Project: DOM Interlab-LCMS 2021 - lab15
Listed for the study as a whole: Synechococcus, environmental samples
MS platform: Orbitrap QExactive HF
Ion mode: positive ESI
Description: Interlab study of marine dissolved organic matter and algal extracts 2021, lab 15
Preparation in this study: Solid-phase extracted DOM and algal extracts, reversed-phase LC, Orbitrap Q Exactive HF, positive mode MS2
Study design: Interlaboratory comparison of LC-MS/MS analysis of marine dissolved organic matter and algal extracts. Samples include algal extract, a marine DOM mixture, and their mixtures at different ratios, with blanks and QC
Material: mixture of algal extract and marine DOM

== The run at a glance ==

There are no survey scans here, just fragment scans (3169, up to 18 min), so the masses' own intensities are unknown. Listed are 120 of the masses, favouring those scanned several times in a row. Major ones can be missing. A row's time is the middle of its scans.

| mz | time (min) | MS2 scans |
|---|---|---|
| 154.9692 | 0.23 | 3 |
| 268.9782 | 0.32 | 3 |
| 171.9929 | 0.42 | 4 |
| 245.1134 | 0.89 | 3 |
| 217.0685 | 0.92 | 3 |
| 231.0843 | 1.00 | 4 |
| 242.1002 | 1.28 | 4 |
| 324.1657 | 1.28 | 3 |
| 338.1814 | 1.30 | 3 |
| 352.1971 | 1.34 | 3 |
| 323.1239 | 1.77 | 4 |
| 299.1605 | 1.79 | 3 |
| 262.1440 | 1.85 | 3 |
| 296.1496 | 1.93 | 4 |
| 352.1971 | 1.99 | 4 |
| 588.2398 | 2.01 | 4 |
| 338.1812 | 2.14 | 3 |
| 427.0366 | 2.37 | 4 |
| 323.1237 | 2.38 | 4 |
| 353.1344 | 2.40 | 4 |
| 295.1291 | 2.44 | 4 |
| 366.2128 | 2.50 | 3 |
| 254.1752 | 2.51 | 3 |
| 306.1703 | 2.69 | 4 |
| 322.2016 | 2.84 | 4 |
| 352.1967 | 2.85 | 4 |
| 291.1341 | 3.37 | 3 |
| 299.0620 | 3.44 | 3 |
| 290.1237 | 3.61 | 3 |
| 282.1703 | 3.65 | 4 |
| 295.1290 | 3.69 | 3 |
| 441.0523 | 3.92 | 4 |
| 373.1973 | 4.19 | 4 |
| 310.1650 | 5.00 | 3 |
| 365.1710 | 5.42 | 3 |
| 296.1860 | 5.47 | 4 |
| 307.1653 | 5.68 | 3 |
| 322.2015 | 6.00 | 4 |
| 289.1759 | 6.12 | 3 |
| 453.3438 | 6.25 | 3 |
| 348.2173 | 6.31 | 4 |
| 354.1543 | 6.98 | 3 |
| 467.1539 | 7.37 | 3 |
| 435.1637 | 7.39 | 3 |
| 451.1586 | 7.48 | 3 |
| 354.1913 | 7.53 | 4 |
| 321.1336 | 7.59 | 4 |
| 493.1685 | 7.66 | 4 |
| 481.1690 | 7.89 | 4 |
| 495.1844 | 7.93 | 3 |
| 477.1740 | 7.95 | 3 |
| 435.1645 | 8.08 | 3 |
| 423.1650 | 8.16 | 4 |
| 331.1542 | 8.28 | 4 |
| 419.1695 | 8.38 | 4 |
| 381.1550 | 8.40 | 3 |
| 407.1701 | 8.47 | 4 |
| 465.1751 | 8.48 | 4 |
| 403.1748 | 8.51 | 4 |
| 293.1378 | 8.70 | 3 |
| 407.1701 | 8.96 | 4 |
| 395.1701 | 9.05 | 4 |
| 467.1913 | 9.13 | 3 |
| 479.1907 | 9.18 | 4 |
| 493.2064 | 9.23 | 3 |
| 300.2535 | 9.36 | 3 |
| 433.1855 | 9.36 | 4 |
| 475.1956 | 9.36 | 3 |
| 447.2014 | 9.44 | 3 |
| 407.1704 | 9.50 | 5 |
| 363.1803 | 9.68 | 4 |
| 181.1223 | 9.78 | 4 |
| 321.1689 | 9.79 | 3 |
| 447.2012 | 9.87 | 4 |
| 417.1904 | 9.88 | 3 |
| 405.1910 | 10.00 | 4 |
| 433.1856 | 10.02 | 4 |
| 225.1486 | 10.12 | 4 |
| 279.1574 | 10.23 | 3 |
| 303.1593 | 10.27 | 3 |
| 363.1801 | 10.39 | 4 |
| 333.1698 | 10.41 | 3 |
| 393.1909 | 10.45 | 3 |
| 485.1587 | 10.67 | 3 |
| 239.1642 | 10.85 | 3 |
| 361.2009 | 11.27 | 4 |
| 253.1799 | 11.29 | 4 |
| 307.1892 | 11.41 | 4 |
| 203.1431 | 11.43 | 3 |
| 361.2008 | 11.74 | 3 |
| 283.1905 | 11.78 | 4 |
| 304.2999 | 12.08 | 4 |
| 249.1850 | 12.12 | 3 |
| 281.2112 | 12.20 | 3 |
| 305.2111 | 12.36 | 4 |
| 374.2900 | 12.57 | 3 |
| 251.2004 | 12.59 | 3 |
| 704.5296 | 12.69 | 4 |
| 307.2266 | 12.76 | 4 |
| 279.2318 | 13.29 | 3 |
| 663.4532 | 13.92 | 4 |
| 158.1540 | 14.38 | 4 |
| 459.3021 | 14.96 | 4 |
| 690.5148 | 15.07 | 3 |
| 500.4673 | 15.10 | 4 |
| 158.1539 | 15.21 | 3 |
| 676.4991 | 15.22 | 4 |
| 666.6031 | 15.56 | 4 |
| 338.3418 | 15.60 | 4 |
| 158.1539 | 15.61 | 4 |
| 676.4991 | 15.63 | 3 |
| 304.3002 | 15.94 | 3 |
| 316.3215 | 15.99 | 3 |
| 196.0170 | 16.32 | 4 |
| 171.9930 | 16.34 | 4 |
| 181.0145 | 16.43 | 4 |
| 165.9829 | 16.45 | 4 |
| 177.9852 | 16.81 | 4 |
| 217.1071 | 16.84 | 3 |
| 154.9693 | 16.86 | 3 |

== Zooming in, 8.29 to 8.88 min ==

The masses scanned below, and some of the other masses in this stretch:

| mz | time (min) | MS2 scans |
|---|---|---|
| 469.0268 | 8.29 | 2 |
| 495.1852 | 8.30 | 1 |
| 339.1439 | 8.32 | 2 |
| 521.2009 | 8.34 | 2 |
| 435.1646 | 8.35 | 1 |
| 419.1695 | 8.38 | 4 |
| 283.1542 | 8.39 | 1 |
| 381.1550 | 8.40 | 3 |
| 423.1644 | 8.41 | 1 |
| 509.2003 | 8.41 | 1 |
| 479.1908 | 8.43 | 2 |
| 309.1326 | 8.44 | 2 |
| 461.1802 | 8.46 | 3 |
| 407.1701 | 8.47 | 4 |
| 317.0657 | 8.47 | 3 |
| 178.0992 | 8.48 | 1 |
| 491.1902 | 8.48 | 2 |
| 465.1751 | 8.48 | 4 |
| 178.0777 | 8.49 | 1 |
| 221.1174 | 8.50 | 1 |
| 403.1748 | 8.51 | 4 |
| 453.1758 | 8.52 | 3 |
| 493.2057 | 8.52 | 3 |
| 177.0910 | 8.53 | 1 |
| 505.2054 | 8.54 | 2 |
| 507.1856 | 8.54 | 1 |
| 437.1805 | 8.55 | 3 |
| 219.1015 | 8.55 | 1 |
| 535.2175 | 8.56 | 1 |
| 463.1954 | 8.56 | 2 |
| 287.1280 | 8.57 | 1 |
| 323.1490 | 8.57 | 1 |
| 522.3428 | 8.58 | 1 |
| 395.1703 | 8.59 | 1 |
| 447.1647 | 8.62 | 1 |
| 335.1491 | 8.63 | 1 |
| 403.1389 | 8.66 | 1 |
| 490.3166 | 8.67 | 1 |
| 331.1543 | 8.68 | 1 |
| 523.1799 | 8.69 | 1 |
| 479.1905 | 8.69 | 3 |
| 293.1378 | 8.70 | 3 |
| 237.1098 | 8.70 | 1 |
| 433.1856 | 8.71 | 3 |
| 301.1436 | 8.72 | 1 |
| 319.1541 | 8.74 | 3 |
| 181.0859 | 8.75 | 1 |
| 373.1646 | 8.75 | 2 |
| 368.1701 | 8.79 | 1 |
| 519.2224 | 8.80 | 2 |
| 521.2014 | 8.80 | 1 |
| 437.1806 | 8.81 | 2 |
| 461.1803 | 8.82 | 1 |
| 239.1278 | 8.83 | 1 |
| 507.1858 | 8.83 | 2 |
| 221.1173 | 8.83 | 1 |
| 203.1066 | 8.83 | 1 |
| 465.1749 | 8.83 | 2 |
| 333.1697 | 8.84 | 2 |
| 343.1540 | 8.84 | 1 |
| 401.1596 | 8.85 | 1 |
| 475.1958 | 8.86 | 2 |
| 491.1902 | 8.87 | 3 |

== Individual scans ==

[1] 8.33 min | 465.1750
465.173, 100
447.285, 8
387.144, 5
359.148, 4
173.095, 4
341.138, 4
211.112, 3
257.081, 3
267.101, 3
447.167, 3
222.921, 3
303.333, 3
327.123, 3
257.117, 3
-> No confident formula. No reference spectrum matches.

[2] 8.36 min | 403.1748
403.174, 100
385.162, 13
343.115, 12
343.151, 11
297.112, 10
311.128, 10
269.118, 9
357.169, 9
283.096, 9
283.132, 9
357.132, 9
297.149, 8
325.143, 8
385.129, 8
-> Likely formula C22H26O7 ([M+H]+, ion C22H27O7+).

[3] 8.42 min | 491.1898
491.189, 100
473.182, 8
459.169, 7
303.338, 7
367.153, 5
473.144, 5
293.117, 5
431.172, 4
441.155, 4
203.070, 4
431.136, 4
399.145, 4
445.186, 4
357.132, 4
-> Ion formula probably C23H32NaO10+. This scan alone may not settle the call. Confidence 0.76.
Peaks:
- 357.132 = C18H22NaO6+
- 367.153 = C20H24NaO5+
- 399.145 = C22H23O7+
- 431.172 = C23H27O8+
- 491.189 = C23H32NaO10+ (precursor)

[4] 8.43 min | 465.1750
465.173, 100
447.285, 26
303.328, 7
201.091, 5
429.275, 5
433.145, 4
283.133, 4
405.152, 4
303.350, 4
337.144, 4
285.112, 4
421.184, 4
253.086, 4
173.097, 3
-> Losses from the precursor: C6H12O6 to 285.112. No confident formula. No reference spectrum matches.

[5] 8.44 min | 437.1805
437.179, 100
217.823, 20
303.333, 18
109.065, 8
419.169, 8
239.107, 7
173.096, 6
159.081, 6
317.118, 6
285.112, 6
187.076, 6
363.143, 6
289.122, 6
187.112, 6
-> By mass alone: 173.096 C12H13O+, 109.065 C7H9O+. No confident formula. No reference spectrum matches.

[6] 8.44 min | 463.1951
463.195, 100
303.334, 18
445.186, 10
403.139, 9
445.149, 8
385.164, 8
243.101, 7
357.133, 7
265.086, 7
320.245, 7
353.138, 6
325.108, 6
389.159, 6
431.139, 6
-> Ion formula probably C24H31O9+. This scan alone may not settle the call. Confidence 0.67.
Peaks:
- 243.101 = C15H15O3+
- 385.164 = C22H25O6+ (C2H6O3 lost)
- 403.139 = C21H23O8+ (C3H8O lost)
- 445.186 = C24H29O8+ (H2O lost)
- 463.195 = C24H31O9+ (precursor)

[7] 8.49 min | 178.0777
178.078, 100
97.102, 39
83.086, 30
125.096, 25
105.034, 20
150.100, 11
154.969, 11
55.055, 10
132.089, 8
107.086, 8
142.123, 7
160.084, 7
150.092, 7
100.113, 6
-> By mass alone: 100.113 C6H14N+. No confident formula. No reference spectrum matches.

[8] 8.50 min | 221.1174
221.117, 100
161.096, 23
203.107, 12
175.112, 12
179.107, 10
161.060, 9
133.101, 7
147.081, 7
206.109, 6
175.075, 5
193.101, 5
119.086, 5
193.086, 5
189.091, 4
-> Ion formula C13H17O3+; adduct and structure open. Confidence 0.99.
Peaks:
- 119.086 = C9H11+
- 133.101 = C10H13+ (C3H4O3 lost)
- 147.081 = C10H11O+ (C3H6O2 lost)
- 161.060 = C10H9O2+ (C3H8O lost)
- 161.096 = C11H13O+ (C2H4O2 lost)
- 175.075 = C11H11O2+ (C2H6O lost)
- 175.112 = C12H15O+ (CH2O2 lost)
- 179.107 = C11H15O2+ (C2H2O lost)
- 189.091 = C12H13O2+ (CH4O lost)
- 193.086 = C11H13O3+ (C2H4 lost)
- 203.107 = C13H15O2+ (H2O lost)
- 221.117 = C13H17O3+ (precursor)

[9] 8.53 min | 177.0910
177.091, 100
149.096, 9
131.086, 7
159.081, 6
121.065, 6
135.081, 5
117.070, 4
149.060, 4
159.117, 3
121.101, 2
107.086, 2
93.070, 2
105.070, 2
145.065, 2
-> Ion formula C11H13O2+; adduct and structure open. Confidence 0.99.
Peaks:
- 93.070 = C7H9+ (C4H4O2 lost)
- 105.070 = C8H9+ (C3H4O2 lost)
- 107.086 = C8H11+ (C3H2O2 lost)
- 117.070 = C9H9+ (C2H4O2 lost)
- 121.065 = C8H9O+ (C3H4O lost)
- 121.101 = C9H13+ (C2O2 lost)
- 131.086 = C10H11+ (CH2O2 lost)
- 135.081 = C9H11O+ (C2H2O lost)
- 145.065 = C10H9O+ (CH4O lost)
- 149.060 = C9H9O2+ (C2H4 lost)
- 149.096 = C10H13O+ (CO lost)
- 159.081 = C11H11O+ (H2O lost)
- 177.091 = C11H13O2+ (precursor)

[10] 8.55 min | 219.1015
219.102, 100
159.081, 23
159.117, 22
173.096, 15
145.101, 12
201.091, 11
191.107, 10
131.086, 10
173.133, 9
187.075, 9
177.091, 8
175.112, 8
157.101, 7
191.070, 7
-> Ion formula C13H15O3+; adduct and structure open. Confidence 1.00.
Peaks:
- 131.086 = C10H11+ (C3H4O3 lost)
- 145.101 = C11H13+ (C2H2O3 lost)
- 157.101 = C12H13+ (CH2O3 lost)
- 159.081 = C11H11O+ (C2H4O2 lost)
- 173.096 = C12H13O+ (CH2O2 lost)
- 175.112 = C12H15O+ (CO2 lost)
- 177.091 = C11H13O2+ (C2H2O lost)
- 187.075 = C12H11O2+ (CH4O lost)
- 191.070 = C11H11O3+ (C2H4 lost)
- 191.107 = C12H15O2+ (CO lost)
- 201.091 = C13H13O2+ (H2O lost)
- 219.102 = C13H15O3+ (precursor)

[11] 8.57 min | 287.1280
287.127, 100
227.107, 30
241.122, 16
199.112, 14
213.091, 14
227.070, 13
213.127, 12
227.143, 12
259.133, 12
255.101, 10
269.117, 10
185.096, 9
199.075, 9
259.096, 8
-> Ion formula C17H19O4+; adduct and structure open. Confidence 0.99.
Peaks:
- 185.096 = C13H13O+
- 199.075 = C13H11O2+ (C4H8O2 lost)
- 199.112 = C14H15O+ (C3H4O3 lost)
- 213.091 = C14H13O2+ (C3H6O2 lost)
- 213.127 = C15H17O+ (C2H2O3 lost)
- 227.070 = C14H11O3+ (C3H8O lost)
- 227.107 = C15H15O2+ (C2H4O2 lost)
- 241.122 = C16H17O2+ (CH2O2 lost)
- 255.101 = C16H15O3+ (CH4O lost)
- 259.096 = C15H15O4+ (C2H4 lost)
- 259.133 = C16H19O3+ (CO lost)
- 269.117 = C17H17O3+ (H2O lost)
- 287.127 = C17H19O4+ (precursor)

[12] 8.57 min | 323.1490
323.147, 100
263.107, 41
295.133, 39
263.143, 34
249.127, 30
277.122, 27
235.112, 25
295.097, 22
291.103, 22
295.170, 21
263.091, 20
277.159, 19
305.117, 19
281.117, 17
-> Ion formula probably C17H23O6+. Another ion of the same compound would help confirm this.

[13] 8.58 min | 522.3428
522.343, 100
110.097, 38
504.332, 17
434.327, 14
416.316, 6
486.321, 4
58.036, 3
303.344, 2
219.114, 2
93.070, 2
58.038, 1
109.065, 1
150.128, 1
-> Ion formula C29H48NO7+; adduct and structure open. Confidence 0.99.
Peaks:
- 93.070 = C7H9+
- 110.097 = C7H12N+
- 416.316 = C26H42NO3+
- 434.327 = C26H44NO4+ (C3H4O3 lost)
- 504.332 = C29H46NO6+ (H2O lost)
- 522.343 = C29H48NO7+ (precursor)

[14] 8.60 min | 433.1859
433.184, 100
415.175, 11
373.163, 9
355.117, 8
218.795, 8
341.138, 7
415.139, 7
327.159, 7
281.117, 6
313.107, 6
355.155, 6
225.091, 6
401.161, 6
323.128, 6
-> Likely formula C23H28O8 ([M+H]+, ion C23H29O8+). Confidence 0.96.
Peaks:
- 225.091 = C15H13O2+
- 281.117 = C18H17O3+
- 313.107 = C18H17O5+
- 323.128 = C20H19O4+
- 327.159 = C20H23O4+
- 355.155 = C21H23O5+ (C2H6O3 lost)
- 401.161 = C22H25O7+ (CH4O lost)
- 415.175 = C23H27O7+ (H2O lost)
- 433.184 = C23H29O8+ (precursor)
Ranked candidates for C23H28O8 [M+H]+:
- Salvinorin A, COC(=O)C1CC(OC(C)=O)C(=O)C2C1(C)CCC1C(=O)OC(c3ccoc3)CC12C 43%
- COC(=O)C1=CC(O)C(OC(C)=O)C2C1(C)CCC1C(=O)OC(c3ccoc3)CC12C 6%
- CCC12CCC3C(=O)OC(c4ccoc4)CC3C1C(=O)C(OC(C)=O)CC2C(=O)OC 4%
- COC(=O)C12OC1CCC1C3(CC(c4ccoc4)OC3=O)C(C)CC(OC(C)=O)C12C 3%
- sethukarailide, C=C(C)C1CCC2(O)C(=O)OC(CC(C)=Cc3cc(C(=O)OC)c(o3)C1)C2OC(C)=O 3%
- other 41%

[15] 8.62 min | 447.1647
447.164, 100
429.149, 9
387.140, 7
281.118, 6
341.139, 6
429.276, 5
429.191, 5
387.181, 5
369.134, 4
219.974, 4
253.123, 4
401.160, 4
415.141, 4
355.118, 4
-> Ion formula probably C23H27O9+. Confidence 0.86.
Peaks:
- 253.123 = C17H17O2+
- 281.118 = C18H17O3+
- 341.139 = C20H21O5+
- 355.118 = C20H19O6+ (C3H8O3 lost)
- 369.134 = C21H21O6+ (C2H6O3 lost)
- 401.160 = C22H25O7+ (CH2O2 lost)
- 415.141 = C22H23O8+ (CH4O lost)
- 447.164 = C23H27O9+ (precursor)

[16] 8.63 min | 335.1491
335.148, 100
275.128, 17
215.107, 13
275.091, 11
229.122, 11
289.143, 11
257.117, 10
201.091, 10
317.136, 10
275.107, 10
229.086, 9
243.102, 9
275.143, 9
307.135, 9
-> Ion formula C18H23O6+; adduct and structure open. Confidence 0.99.
Peaks:
- 201.091 = C13H13O2+
- 215.107 = C14H15O2+
- 229.086 = C14H13O3+
- 229.122 = C15H17O2+
- 243.102 = C15H15O3+ (C3H8O3 lost)
- 257.117 = C16H17O3+ (C2H6O3 lost)
- 275.128 = C16H19O4+ (C2H4O2 lost)
- 289.143 = C17H21O4+ (CH2O2 lost)
- 335.148 = C18H23O6+ (precursor)

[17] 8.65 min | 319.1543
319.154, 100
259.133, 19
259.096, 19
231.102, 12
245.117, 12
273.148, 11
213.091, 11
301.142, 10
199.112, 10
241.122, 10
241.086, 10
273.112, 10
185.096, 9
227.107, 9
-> Ion formula C18H23O5+; adduct and structure open. Confidence 0.99.
Peaks:
- 185.096 = C13H13O+
- 199.112 = C14H15O+
- 213.091 = C14H13O2+
- 227.107 = C15H15O2+ (C3H8O3 lost)
- 231.102 = C14H15O3+ (C4H8O2 lost)
- 241.086 = C15H13O3+
- 241.122 = C16H17O2+ (C2H6O3 lost)
- 245.117 = C15H17O3+ (C3H6O2 lost)
- 259.096 = C15H15O4+ (C3H8O lost)
- 259.133 = C16H19O3+ (C2H4O2 lost)
- 273.148 = C17H21O3+ (CH2O2 lost)
- 319.154 = C18H23O5+ (precursor)

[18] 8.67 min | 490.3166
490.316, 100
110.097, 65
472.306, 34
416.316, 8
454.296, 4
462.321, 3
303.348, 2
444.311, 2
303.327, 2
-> Ion formula C28H44NO6+; adduct and structure open. Confidence 1.00.
Peaks:
- 110.097 = C7H12N+
- 454.296 = C28H40NO4+ (2 H2O lost)
- 472.306 = C28H42NO5+ (H2O lost)
- 490.316 = C28H44NO6+ (precursor)
Ranked candidates for C28H43NO6 [M+H]+:
- Borrelidin, CC1CC(C)CC(C)C(O)C(C#N)=CC=CCC(C2CCCC2C(=O)O)OC(=O)CC(O)C(C)C1 14%
- other 86%

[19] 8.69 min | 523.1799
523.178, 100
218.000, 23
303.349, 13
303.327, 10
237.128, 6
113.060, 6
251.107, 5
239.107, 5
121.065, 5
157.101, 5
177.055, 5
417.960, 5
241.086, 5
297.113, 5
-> By mass alone: 121.065 C8H9O+, 113.060 C6H9O2+. No confident formula. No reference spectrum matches.

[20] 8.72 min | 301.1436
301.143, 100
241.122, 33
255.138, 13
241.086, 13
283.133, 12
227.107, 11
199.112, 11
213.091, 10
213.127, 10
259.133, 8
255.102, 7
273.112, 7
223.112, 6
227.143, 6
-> Ion formula C18H21O4+; adduct and structure open. May be an in-source fragment. Confidence 1.00.
Peaks:
- 199.112 = C14H15O+
- 213.091 = C14H13O2+ (C4H8O2 lost)
- 213.127 = C15H17O+ (C3H4O3 lost)
- 223.112 = C16H15O+ (C2H6O3 lost)
- 227.107 = C15H15O2+ (C3H6O2 lost)
- 227.143 = C16H19O+ (C2H2O3 lost)
- 241.086 = C15H13O3+ (C3H8O lost)
- 241.122 = C16H17O2+ (C2H4O2 lost)
- 255.102 = C16H15O3+ (C2H6O lost)
- 255.138 = C17H19O2+ (CH2O2 lost)
- 259.133 = C16H19O3+ (C2H2O lost)
- 273.112 = C16H17O4+ (C2H4 lost)
- 283.133 = C18H19O3+ (H2O lost)
- 301.143 = C18H21O4+ (precursor)

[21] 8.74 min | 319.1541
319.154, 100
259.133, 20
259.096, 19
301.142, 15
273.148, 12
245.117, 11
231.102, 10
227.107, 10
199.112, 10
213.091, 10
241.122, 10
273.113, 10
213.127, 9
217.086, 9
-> Ion formula C18H23O5+; adduct and structure open. Confidence 0.98.
Peaks:
- 199.112 = C14H15O+
- 213.091 = C14H13O2+
- 213.127 = C15H17O+
- 217.086 = C13H13O3+
- 227.107 = C15H15O2+ (C3H8O3 lost)
- 231.102 = C14H15O3+ (C4H8O2 lost)
- 241.122 = C16H17O2+ (C2H6O3 lost)
- 245.117 = C15H17O3+ (C3H6O2 lost)
- 259.096 = C15H15O4+ (C3H8O lost)
- 259.133 = C16H19O3+ (C2H4O2 lost)
- 273.113 = C16H17O4+ (C2H6O lost)
- 319.154 = C18H23O5+ (precursor)

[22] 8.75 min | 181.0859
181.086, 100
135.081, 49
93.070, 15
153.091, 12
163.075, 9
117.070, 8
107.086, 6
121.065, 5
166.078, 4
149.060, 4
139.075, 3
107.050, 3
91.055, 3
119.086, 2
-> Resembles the [M+H-H2O]+ spectrum of 3,4-dihydroxyphenylglycol (OCC(O)c1ccc(O)c(O)c1, m/z 153.0546); the precursor differs by +C2H4. That gives C10H13O3+. The scaffold is a hypothesis.
Peaks:
- 93.070 = C7H9+ (C3H4O3 lost)
- 107.050 = C7H7O+ (C3H6O2 lost)
- 107.086 = C8H11+ (C2H2O3 lost)
- 121.065 = C8H9O+ (C2H4O2 lost)
- 135.081 = C9H11O+ (CH2O2 lost)
- 139.075 = C8H11O2+ (C2H2O lost)
- 153.091 = C9H13O2+ (CO lost)
- 163.075 = C10H11O2+ (H2O lost)
- 181.086 = C10H13O3+ (precursor)

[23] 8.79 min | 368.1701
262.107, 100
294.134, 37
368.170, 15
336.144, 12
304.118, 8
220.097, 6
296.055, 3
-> Ion formula C18H26NO7+; adduct and structure open. Confidence 1.00.
Peaks:
- 220.097 = C12H14NO3+
- 262.107 = C14H16NO4+
- 294.134 = C15H20NO5+ (C3H6O2 lost)
- 304.118 = C16H18NO5+
- 336.144 = C17H22NO6+ (CH4O lost)
- 368.170 = C18H26NO7+ (precursor)

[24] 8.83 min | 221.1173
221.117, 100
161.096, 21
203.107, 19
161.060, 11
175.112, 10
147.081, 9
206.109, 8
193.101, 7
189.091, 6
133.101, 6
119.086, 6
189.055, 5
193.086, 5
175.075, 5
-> Ion formula C13H17O3+; adduct and structure open. Confidence 1.00.
Peaks:
- 119.086 = C9H11+
- 133.101 = C10H13+ (C3H4O3 lost)
- 147.081 = C10H11O+ (C3H6O2 lost)
- 161.060 = C10H9O2+ (C3H8O lost)
- 161.096 = C11H13O+ (C2H4O2 lost)
- 175.075 = C11H11O2+ (C2H6O lost)
- 175.112 = C12H15O+ (CH2O2 lost)
- 189.091 = C12H13O2+ (CH4O lost)
- 193.086 = C11H13O3+ (C2H4 lost)
- 203.107 = C13H15O2+ (H2O lost)
- 221.117 = C13H17O3+ (precursor)

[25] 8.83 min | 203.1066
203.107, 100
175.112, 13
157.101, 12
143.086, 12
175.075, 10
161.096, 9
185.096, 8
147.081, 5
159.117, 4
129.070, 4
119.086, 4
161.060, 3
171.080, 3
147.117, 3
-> Ion formula C13H15O2+; adduct and structure open. Confidence 1.00.
Peaks:
- 119.086 = C9H11+ (C4H4O2 lost)
- 129.070 = C10H9+ (C3H6O2 lost)
- 143.086 = C11H11+ (C2H4O2 lost)
- 147.081 = C10H11O+ (C3H4O lost)
- 147.117 = C11H15+ (C2O2 lost)
- 157.101 = C12H13+ (CH2O2 lost)
- 159.117 = C12H15+ (CO2 lost)
- 161.060 = C10H9O2+ (C3H6 lost)
- 161.096 = C11H13O+ (C2H2O lost)
- 171.080 = C12H11O+ (CH4O lost)
- 175.075 = C11H11O2+ (C2H4 lost)
- 175.112 = C12H15O+ (CO lost)
- 185.096 = C13H13O+ (H2O lost)
- 203.107 = C13H15O2+ (precursor)

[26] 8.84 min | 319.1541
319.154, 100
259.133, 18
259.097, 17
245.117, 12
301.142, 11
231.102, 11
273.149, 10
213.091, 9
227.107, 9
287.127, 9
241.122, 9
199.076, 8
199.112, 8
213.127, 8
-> Ion formula C18H23O5+; adduct and structure open. Confidence 0.99.
Peaks:
- 199.076 = C13H11O2+
- 199.112 = C14H15O+
- 213.091 = C14H13O2+
- 213.127 = C15H17O+
- 227.107 = C15H15O2+ (C3H8O3 lost)
- 231.102 = C14H15O3+ (C4H8O2 lost)
- 241.122 = C16H17O2+ (C2H6O3 lost)
- 245.117 = C15H17O3+ (C3H6O2 lost)
- 259.097 = C15H15O4+ (C3H8O lost)
- 259.133 = C16H19O3+ (C2H4O2 lost)
- 273.149 = C17H21O3+ (CH2O2 lost)
- 319.154 = C18H23O5+ (precursor)

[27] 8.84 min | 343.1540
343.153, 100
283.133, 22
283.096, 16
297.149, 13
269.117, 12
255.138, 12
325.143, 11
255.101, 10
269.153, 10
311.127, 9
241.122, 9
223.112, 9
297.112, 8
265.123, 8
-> Ion formula C20H23O5+; adduct and structure open. Confidence 1.00.
Peaks:
- 223.112 = C16H15O+
- 241.122 = C16H17O2+
- 255.101 = C16H15O3+ (C4H8O2 lost)
- 255.138 = C17H19O2+ (C3H4O3 lost)
- 265.123 = C18H17O2+ (C2H6O3 lost)
- 269.117 = C17H17O3+ (C3H6O2 lost)
- 269.153 = C18H21O2+ (C2H2O3 lost)
- 283.096 = C17H15O4+ (C3H8O lost)
- 283.133 = C18H19O3+ (C2H4O2 lost)
- 297.112 = C18H17O4+ (C2H6O lost)
- 297.149 = C19H21O3+ (CH2O2 lost)
- 343.153 = C20H23O5+ (precursor)

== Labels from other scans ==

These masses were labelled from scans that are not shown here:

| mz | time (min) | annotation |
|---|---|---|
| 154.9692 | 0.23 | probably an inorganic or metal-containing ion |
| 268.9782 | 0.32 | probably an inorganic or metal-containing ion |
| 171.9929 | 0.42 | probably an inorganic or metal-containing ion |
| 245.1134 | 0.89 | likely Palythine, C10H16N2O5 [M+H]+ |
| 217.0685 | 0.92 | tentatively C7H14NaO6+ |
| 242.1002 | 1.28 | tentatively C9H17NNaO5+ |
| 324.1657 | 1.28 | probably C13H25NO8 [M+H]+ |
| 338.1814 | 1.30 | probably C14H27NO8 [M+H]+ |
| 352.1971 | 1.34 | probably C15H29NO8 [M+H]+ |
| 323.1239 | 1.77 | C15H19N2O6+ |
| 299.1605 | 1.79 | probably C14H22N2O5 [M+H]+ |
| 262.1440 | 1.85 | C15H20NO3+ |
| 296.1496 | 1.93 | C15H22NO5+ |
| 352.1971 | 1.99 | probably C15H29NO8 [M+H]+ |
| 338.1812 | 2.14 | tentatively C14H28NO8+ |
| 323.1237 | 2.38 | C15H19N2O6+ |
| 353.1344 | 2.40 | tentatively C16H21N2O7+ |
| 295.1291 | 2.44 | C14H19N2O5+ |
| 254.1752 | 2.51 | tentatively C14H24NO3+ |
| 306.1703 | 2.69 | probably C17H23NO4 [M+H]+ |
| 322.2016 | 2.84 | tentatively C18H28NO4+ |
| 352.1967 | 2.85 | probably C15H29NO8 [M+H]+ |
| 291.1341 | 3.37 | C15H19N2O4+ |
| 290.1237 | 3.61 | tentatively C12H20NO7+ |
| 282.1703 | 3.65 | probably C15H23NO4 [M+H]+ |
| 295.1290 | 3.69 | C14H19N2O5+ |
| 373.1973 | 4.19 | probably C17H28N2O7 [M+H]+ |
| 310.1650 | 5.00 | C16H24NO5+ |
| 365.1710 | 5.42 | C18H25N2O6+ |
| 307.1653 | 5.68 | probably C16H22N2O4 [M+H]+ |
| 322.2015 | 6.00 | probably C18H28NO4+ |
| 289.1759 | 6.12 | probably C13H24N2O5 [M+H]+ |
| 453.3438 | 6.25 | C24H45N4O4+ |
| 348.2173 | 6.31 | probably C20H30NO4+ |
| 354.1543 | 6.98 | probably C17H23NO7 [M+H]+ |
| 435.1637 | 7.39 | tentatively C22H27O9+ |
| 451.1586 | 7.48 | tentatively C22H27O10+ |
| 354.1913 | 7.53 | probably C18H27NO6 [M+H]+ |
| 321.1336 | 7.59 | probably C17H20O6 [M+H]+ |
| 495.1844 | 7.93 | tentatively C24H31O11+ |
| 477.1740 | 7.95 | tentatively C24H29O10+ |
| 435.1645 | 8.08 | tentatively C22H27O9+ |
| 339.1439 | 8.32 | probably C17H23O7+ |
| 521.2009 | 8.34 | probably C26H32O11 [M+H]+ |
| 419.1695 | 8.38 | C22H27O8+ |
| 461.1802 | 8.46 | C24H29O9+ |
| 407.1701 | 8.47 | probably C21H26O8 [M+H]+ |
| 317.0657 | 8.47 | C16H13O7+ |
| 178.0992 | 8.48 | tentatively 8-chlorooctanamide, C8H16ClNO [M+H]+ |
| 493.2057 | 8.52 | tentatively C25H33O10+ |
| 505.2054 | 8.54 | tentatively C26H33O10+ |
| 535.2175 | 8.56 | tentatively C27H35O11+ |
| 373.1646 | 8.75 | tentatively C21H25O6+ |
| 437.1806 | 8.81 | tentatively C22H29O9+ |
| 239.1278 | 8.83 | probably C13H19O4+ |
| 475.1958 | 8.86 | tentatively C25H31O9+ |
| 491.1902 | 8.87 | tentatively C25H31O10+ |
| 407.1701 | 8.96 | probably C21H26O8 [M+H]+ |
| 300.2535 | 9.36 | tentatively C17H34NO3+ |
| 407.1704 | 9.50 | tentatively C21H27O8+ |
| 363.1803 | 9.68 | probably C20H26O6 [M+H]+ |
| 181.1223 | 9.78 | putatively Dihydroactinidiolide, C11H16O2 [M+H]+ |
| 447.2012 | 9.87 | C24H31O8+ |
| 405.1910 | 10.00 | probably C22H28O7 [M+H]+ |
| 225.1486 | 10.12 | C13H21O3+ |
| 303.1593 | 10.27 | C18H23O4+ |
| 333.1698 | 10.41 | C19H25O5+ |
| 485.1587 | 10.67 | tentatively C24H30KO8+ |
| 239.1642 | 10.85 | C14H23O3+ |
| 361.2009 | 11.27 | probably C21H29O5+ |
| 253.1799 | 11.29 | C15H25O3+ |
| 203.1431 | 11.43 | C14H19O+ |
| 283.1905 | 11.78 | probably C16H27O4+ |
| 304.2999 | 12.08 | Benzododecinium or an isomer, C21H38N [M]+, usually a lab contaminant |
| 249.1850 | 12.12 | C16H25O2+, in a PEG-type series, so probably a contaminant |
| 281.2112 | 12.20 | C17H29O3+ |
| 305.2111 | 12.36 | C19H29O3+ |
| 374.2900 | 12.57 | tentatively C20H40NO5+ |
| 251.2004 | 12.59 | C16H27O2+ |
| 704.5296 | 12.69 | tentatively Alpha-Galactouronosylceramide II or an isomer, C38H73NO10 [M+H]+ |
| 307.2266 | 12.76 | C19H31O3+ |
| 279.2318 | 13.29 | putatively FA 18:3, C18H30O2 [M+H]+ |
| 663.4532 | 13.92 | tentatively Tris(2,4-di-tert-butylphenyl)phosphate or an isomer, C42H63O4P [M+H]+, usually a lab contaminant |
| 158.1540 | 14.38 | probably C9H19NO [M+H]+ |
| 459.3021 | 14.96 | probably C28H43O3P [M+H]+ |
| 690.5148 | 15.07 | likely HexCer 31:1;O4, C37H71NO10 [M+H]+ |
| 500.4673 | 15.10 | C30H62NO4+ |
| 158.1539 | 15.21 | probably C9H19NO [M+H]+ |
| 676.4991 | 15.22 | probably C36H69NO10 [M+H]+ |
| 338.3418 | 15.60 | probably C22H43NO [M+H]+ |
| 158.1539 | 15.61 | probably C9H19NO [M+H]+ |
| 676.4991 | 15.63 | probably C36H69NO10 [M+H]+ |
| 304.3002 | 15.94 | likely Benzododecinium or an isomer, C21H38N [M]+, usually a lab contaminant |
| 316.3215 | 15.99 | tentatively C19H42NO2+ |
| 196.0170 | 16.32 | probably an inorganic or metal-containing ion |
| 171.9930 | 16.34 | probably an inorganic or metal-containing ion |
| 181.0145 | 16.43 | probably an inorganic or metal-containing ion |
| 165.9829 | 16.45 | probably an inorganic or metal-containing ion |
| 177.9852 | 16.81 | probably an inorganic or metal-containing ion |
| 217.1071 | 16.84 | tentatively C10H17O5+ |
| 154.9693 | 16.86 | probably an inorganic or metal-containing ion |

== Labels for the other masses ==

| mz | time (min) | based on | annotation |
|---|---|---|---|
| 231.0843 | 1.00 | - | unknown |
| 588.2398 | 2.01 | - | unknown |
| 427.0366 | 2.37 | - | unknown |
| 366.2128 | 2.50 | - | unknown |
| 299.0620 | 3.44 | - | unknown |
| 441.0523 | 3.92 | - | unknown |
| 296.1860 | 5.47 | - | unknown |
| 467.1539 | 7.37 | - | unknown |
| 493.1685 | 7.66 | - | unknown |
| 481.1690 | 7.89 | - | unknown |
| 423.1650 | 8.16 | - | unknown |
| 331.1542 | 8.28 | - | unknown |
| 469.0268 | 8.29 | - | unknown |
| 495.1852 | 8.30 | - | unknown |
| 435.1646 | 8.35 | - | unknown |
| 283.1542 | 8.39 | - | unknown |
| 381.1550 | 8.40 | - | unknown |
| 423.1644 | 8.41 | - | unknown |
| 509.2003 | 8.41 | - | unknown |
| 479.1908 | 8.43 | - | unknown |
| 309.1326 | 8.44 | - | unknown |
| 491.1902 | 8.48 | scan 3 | tentatively C23H32NaO10+ |
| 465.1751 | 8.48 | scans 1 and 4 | unknown |
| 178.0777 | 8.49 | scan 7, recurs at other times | unknown (perhaps background, or a peak's tail) |
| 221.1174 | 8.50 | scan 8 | C13H17O3+ |
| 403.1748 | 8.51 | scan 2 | probably C22H26O7 [M+H]+ |
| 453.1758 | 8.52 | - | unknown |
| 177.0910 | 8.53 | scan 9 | C11H13O2+ |
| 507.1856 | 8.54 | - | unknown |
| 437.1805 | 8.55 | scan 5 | unknown |
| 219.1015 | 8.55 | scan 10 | C13H15O3+ |
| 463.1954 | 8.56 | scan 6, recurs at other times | tentatively C24H31O9+ (perhaps background, or a peak's tail) |
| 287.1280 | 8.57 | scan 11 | C17H19O4+ |
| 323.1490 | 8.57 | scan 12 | tentatively C17H23O6+ |
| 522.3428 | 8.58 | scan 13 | C29H48NO7+ |
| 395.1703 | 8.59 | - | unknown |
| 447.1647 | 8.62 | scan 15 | tentatively C23H27O9+ |
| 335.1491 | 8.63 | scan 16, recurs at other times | C18H23O6+ (perhaps background, or a peak's tail) |
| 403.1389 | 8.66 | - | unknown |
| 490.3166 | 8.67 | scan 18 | C28H44NO6+ |
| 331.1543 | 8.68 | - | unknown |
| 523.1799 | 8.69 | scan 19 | unknown |
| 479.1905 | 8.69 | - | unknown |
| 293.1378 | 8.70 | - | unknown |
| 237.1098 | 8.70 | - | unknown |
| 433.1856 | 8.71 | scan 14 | probably C23H28O8 [M+H]+ |
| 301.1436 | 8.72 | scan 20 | C18H21O4+ |
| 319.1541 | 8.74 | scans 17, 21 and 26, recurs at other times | C18H23O5+ (perhaps background, or a peak's tail) |
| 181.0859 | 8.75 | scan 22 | C10H13O3+ |
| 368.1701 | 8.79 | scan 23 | C18H26NO7+ |
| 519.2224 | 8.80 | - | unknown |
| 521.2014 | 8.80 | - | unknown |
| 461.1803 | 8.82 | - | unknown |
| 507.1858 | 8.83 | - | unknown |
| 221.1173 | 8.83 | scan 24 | C13H17O3+ |
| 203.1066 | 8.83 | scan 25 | C13H15O2+ |
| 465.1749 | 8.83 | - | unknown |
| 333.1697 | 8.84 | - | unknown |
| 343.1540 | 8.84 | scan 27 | C20H23O5+ |
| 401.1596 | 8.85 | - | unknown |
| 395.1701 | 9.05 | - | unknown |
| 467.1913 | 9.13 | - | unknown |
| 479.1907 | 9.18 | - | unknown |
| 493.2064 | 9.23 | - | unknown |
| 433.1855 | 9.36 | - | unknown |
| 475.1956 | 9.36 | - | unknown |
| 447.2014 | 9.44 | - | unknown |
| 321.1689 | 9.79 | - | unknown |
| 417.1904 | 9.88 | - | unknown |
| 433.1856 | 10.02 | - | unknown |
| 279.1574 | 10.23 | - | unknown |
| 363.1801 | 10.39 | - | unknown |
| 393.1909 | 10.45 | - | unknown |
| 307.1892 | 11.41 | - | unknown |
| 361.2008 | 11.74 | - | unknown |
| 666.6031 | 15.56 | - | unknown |